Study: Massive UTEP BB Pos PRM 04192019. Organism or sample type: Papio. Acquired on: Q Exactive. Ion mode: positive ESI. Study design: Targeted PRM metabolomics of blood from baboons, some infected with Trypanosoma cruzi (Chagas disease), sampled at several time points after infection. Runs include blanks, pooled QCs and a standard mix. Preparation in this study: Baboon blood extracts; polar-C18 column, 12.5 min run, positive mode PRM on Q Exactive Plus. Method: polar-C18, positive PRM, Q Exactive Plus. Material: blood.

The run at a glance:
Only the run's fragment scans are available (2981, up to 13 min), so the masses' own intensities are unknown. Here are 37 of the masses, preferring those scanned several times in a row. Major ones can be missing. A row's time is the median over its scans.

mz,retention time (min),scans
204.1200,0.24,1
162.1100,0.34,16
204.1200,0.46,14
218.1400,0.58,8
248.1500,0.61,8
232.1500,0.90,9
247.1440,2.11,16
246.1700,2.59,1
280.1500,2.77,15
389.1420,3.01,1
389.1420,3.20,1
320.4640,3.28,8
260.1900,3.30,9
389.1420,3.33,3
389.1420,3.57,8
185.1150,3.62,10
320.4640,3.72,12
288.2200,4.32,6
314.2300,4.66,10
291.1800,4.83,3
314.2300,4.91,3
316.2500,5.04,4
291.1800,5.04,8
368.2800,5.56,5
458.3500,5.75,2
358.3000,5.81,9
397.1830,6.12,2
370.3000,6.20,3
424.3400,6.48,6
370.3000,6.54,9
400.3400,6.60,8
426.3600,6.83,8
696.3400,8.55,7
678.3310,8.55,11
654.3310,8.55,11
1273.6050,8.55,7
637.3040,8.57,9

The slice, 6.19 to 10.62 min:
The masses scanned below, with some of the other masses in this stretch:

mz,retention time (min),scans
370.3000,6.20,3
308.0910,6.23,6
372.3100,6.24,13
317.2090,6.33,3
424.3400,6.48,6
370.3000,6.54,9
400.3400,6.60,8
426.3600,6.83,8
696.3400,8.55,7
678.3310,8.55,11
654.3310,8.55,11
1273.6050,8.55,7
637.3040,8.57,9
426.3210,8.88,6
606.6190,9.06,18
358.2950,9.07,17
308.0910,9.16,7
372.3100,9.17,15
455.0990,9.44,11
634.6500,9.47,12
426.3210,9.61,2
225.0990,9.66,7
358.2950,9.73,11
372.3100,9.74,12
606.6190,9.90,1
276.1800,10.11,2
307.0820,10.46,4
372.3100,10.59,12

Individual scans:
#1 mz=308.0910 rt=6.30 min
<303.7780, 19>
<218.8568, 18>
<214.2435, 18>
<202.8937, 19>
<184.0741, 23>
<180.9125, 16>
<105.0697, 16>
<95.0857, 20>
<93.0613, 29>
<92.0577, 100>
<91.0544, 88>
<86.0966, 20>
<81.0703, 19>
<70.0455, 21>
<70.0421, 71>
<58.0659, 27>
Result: Small ions: 95.0857 C7H11+, 91.0544 C7H7+, 86.0966 C5H12N+, 81.0703 C6H9+, 58.0659 C3H8N+. Often a marker: 91.0544 (benzyl or tropylium); isomers are possible. Formula: undetermined. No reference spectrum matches.

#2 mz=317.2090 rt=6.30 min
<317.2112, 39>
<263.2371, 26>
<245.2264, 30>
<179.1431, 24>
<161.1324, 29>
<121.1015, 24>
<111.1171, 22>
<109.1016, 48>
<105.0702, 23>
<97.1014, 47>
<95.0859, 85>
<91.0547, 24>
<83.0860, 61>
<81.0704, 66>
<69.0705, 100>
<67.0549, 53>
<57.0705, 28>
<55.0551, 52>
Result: Ion formula probably C20H29O3+. (p = 0.56).
Peak formulas, by exact mass:
  m/z 55.0551 C4H7+
  m/z 57.0705 C4H9+
  m/z 67.0549 C5H7+
  m/z 69.0705 C5H9+
  m/z 81.0704 C6H9+
  m/z 83.0860 C6H11+
  m/z 91.0547 C7H7+
  m/z 95.0859 C7H11+
  m/z 97.1014 C7H13+
  m/z 105.0702 C8H9+
  m/z 109.1016 C8H13+
  m/z 111.1171 C8H15+
  m/z 121.1015 C9H13+
  m/z 161.1324 C12H17+
  m/z 179.1431 C12H19O+
  m/z 245.2264 C18H29+
  m/z 317.2112 C20H29O3+ precursor

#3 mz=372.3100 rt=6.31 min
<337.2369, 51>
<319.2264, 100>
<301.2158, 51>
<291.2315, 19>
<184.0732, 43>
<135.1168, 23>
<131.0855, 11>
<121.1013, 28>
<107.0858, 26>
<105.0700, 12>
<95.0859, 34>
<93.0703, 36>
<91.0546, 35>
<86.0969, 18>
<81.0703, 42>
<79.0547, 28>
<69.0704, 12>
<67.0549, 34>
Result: Small ions: 121.1013 C9H13+, 107.0858 C8H11+, 105.0700 C8H9+, 95.0859 C7H11+, 93.0703 C7H9+, 91.0546 C7H7+, 86.0969 C5H12N+, 81.0703 C6H9+, 79.0547 C6H7+, 69.0704 C5H9+, 67.0549 C5H7+. Often a marker: 91.0546 (benzyl or tropylium); isomers are possible. Formula: undetermined. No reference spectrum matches.

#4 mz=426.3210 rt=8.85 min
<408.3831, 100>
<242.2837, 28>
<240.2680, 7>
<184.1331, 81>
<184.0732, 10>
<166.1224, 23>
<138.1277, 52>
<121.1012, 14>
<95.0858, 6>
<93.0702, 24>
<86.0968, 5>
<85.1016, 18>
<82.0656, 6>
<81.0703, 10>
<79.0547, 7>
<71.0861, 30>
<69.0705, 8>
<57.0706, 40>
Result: Composition C24H44NO5+; not identified further. A better scan would help confirm this. (p = 0.96).
Peak formulas, by exact mass:
  m/z 57.0706 C4H9+
  m/z 69.0705 C5H9+
  m/z 71.0861 C5H11+
  m/z 79.0547 C6H7+
  m/z 81.0703 C6H9+
  m/z 82.0656 C5H8N+
  m/z 85.1016 C6H13+
  m/z 86.0968 C5H12N+
  m/z 93.0702 C7H9+
  m/z 95.0858 C7H11+
  m/z 121.1012 C9H13+
  m/z 138.1277 C9H16N+
  m/z 166.1224 C10H16NO+
  m/z 184.1331 C10H18NO2+
  m/z 240.2680 C16H34N+
  m/z 242.2837 C16H36N+

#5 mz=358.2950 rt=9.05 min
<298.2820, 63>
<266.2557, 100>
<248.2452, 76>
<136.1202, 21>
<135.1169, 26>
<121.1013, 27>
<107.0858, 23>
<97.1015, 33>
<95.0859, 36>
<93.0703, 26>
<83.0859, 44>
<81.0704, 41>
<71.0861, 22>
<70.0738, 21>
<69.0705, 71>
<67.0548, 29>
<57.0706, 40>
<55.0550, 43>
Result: Composition C20H40NO4+; not identified further. A better scan would help confirm this. (p = 0.92).
Peak formulas, by exact mass:
  m/z 55.0550 C4H7+
  m/z 57.0706 C4H9+
  m/z 67.0548 C5H7+
  m/z 69.0705 C5H9+
  m/z 71.0861 C5H11+
  m/z 81.0704 C6H9+
  m/z 83.0859 C6H11+
  m/z 93.0703 C7H9+
  m/z 95.0859 C7H11+
  m/z 97.1015 C7H13+
  m/z 107.0858 C8H11+
  m/z 121.1013 C9H13+
  m/z 135.1169 C10H15+

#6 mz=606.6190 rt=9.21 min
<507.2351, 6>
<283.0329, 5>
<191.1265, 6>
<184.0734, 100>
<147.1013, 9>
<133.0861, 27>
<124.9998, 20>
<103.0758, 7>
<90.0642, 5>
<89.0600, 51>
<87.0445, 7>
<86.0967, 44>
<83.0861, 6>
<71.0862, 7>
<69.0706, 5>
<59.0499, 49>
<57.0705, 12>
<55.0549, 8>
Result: Small ions: 89.0600 C4H9O2+, 87.0445 C4H7O2+, 86.0967 C5H12N+, 83.0861 C6H11+, 71.0862 C5H11+, 69.0706 C5H9+, 59.0499 C3H7O+, 57.0705 C4H9+, 55.0549 C4H7+. Often a marker: 89.0600 (polyethylene glycol unit); isomers are possible. Formula: undetermined. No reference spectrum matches.

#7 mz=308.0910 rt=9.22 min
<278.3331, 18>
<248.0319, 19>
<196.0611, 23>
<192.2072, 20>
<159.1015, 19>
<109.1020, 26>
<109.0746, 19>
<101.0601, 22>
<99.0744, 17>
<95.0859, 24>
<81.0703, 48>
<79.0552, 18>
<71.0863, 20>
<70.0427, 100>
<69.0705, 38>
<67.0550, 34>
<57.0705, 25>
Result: Ion formula probably C18H14NO4+. A better scan would help confirm this.

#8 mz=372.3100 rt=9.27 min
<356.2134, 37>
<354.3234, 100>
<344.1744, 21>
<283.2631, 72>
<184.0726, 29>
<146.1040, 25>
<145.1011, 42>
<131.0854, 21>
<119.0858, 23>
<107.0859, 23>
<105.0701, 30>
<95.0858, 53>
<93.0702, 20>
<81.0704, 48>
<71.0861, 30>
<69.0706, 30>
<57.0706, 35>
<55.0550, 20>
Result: Ion formula probably C21H42NO4+. (p = 0.78).
Peak formulas, by exact mass:
  m/z 55.0550 C4H7+
  m/z 57.0706 C4H9+
  m/z 69.0706 C5H9+
  m/z 71.0861 C5H11+
  m/z 81.0704 C6H9+
  m/z 93.0702 C7H9+
  m/z 95.0858 C7H11+
  m/z 105.0701 C8H9+
  m/z 107.0859 C8H11+
  m/z 119.0858 C9H11+
  m/z 131.0854 C10H11+
  m/z 145.1011 C11H13+
  m/z 283.2631 C18H35O2+

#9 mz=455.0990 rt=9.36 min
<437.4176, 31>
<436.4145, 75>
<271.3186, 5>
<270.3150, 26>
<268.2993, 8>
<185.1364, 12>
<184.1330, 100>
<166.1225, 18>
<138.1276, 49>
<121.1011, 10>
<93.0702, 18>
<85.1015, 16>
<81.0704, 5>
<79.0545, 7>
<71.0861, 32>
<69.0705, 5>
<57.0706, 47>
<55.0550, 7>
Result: Small ions: 93.0702 C7H9+, 85.1015 C6H13+, 79.0545 C6H7+, 71.0861 C5H11+, 57.0706 C4H9+, 55.0550 C4H7+. Formula: undetermined. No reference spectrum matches.

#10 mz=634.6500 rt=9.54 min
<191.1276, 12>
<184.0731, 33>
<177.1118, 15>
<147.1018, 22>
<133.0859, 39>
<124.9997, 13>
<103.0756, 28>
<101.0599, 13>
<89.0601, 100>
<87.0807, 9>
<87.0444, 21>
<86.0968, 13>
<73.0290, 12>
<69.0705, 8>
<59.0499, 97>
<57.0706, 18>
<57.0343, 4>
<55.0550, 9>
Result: Small ions: 89.0601 C4H9O2+, 87.0444 C4H7O2+, 86.0968 C5H12N+, 73.0290 C3H5O2+, 69.0705 C5H9+, 59.0499 C3H7O+, 57.0706 C4H9+, 55.0550 C4H7+. Often a marker: 89.0601 (polyethylene glycol unit); isomers are possible. Formula: undetermined. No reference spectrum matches.

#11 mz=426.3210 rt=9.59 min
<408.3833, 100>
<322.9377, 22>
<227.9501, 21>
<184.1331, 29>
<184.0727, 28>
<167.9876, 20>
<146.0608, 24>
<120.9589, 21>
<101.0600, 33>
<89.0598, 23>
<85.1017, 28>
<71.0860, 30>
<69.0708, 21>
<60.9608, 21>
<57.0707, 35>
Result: Ion formula probably C24H44NO5+. A better scan would help confirm this. (p = 0.73).
Ranked candidates for C24H40O5 [M+NH4]+:
  Muricholic acid, CC(CCC(=O)O)C1CCC2C3C(O)C(O)C4CC(O)CCC4(C)C3CCC12C 0.21
  none of these 0.79
Peak formulas, by exact mass:
  m/z 57.0707 C4H9+
  m/z 69.0708 C5H9+
  m/z 71.0860 C5H11+
  m/z 85.1017 C6H13+
  m/z 101.0600 C5H9O2+
  m/z 146.0608 C9H8NO+
  m/z 184.1331 C10H18NO2+

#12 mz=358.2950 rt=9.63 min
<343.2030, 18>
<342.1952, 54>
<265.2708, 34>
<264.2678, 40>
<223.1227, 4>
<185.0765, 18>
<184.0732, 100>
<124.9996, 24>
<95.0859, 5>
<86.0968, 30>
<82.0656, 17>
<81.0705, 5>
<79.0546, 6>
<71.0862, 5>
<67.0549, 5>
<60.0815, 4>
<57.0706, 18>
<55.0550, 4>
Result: Small ions: 95.0859 C7H11+, 86.0968 C5H12N+, 82.0656 C5H8N+, 79.0546 C6H7+, 71.0862 C5H11+, 67.0549 C5H7+, 57.0706 C4H9+. Formula: undetermined. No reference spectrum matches.

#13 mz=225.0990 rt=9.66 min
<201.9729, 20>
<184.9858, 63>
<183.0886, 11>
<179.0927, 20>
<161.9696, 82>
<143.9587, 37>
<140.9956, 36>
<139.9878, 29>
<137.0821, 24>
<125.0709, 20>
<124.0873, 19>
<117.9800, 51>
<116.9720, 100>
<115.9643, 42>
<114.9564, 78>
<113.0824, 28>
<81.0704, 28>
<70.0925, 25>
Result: Reads as inorganic or metal-containing ion. A better scan would help confirm this. (p = 0.78)

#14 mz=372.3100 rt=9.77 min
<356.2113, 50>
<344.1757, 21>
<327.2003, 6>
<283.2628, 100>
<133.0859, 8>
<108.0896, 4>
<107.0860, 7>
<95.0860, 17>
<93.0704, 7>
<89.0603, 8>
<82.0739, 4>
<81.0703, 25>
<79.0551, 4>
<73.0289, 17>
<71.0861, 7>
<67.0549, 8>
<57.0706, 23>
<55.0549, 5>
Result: Ion formula probably C21H42NO4+. (p = 0.63).
Peak formulas, by exact mass:
  m/z 55.0549 C4H7+
  m/z 57.0706 C4H9+
  m/z 67.0549 C5H7+
  m/z 71.0861 C5H11+
  m/z 73.0289 C3H5O2+
  m/z 79.0551 C6H7+
  m/z 81.0703 C6H9+
  m/z 93.0704 C7H9+
  m/z 95.0860 C7H11+
  m/z 107.0860 C8H11+
  m/z 283.2628 C18H35O2+

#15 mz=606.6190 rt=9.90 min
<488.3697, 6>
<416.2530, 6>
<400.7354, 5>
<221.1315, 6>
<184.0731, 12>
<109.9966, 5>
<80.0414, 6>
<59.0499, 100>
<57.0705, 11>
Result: Ion formula probably C40H80NO2+. (p = 0.58).
Peak formulas, by exact mass:
  m/z 57.0705 C4H9+
  m/z 59.0499 C3H7O+

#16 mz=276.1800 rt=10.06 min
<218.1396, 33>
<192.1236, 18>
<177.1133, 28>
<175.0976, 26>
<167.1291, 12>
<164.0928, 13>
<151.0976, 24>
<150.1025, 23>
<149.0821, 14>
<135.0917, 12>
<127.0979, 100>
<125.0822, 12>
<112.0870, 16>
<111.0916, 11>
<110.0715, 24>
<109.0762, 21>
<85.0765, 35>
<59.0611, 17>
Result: Ion formula probably C13H26NO5+. This spectrum alone may not be enough to confirm it.

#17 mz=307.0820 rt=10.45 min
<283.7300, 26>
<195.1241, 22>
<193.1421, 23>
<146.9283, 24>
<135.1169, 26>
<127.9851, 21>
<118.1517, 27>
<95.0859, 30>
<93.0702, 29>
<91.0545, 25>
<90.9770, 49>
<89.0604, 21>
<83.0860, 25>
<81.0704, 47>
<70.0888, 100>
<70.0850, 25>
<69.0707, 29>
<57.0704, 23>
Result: Ion formula probably C16H11N4O3+. This spectrum alone may not be enough to confirm it.

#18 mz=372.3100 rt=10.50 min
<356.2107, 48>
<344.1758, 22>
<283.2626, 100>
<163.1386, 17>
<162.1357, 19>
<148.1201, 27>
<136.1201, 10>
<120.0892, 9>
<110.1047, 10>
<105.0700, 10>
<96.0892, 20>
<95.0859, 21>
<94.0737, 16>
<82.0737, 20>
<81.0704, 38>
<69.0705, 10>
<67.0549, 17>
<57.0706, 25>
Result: Ion formula probably C21H42NO4+. (p = 0.79).
Peak formulas, by exact mass:
  m/z 57.0706 C4H9+
  m/z 67.0549 C5H7+
  m/z 69.0705 C5H9+
  m/z 81.0704 C6H9+
  m/z 95.0859 C7H11+
  m/z 105.0700 C8H9+
  m/z 283.2626 C18H35O2+

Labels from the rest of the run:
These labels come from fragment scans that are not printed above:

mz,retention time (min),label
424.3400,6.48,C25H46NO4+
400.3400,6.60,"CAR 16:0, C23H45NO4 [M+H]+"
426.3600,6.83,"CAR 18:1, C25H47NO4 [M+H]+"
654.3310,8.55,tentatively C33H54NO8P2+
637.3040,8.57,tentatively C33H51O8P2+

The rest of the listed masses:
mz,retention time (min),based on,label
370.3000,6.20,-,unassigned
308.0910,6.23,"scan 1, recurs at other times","unassigned (perhaps background, or a peak's tail)"
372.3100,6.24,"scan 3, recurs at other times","unassigned (perhaps background, or a peak's tail)"
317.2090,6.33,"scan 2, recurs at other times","tentatively C20H29O3+ (perhaps background, or a peak's tail)"
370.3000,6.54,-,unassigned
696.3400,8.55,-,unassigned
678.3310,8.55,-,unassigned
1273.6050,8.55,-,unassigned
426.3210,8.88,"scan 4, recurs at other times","probably C24H44NO5+ (perhaps background, or a peak's tail)"
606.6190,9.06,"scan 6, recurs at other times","unassigned (perhaps background, or a peak's tail)"
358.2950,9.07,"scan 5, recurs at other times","probably C20H40NO4+ (perhaps background, or a peak's tail)"
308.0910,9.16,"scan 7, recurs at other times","tentatively C18H14NO4+ (perhaps background, or a peak's tail)"
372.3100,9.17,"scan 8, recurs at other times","tentatively C21H42NO4+ (perhaps background, or a peak's tail)"
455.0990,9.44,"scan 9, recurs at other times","unassigned (perhaps background, or a peak's tail)"
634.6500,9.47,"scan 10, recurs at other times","unassigned (perhaps background, or a peak's tail)"
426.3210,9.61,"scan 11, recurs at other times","tentatively C24H44NO5+ (perhaps background, or a peak's tail)"
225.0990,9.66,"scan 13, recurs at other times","probably an inorganic or metal-containing ion (perhaps background, or a peak's tail)"
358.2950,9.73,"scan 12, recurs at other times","unassigned (perhaps background, or a peak's tail)"
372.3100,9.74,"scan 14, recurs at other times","tentatively C21H42NO4+ (perhaps background, or a peak's tail)"
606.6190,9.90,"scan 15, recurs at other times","tentatively C40H80NO2+ (perhaps background, or a peak's tail)"
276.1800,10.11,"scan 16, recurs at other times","tentatively C13H26NO5+ (perhaps background, or a peak's tail)"
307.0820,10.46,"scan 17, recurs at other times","tentatively C16H11N4O3+ (perhaps background, or a peak's tail)"
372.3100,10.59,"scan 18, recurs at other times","tentatively C21H42NO4+ (perhaps background, or a peak's tail)"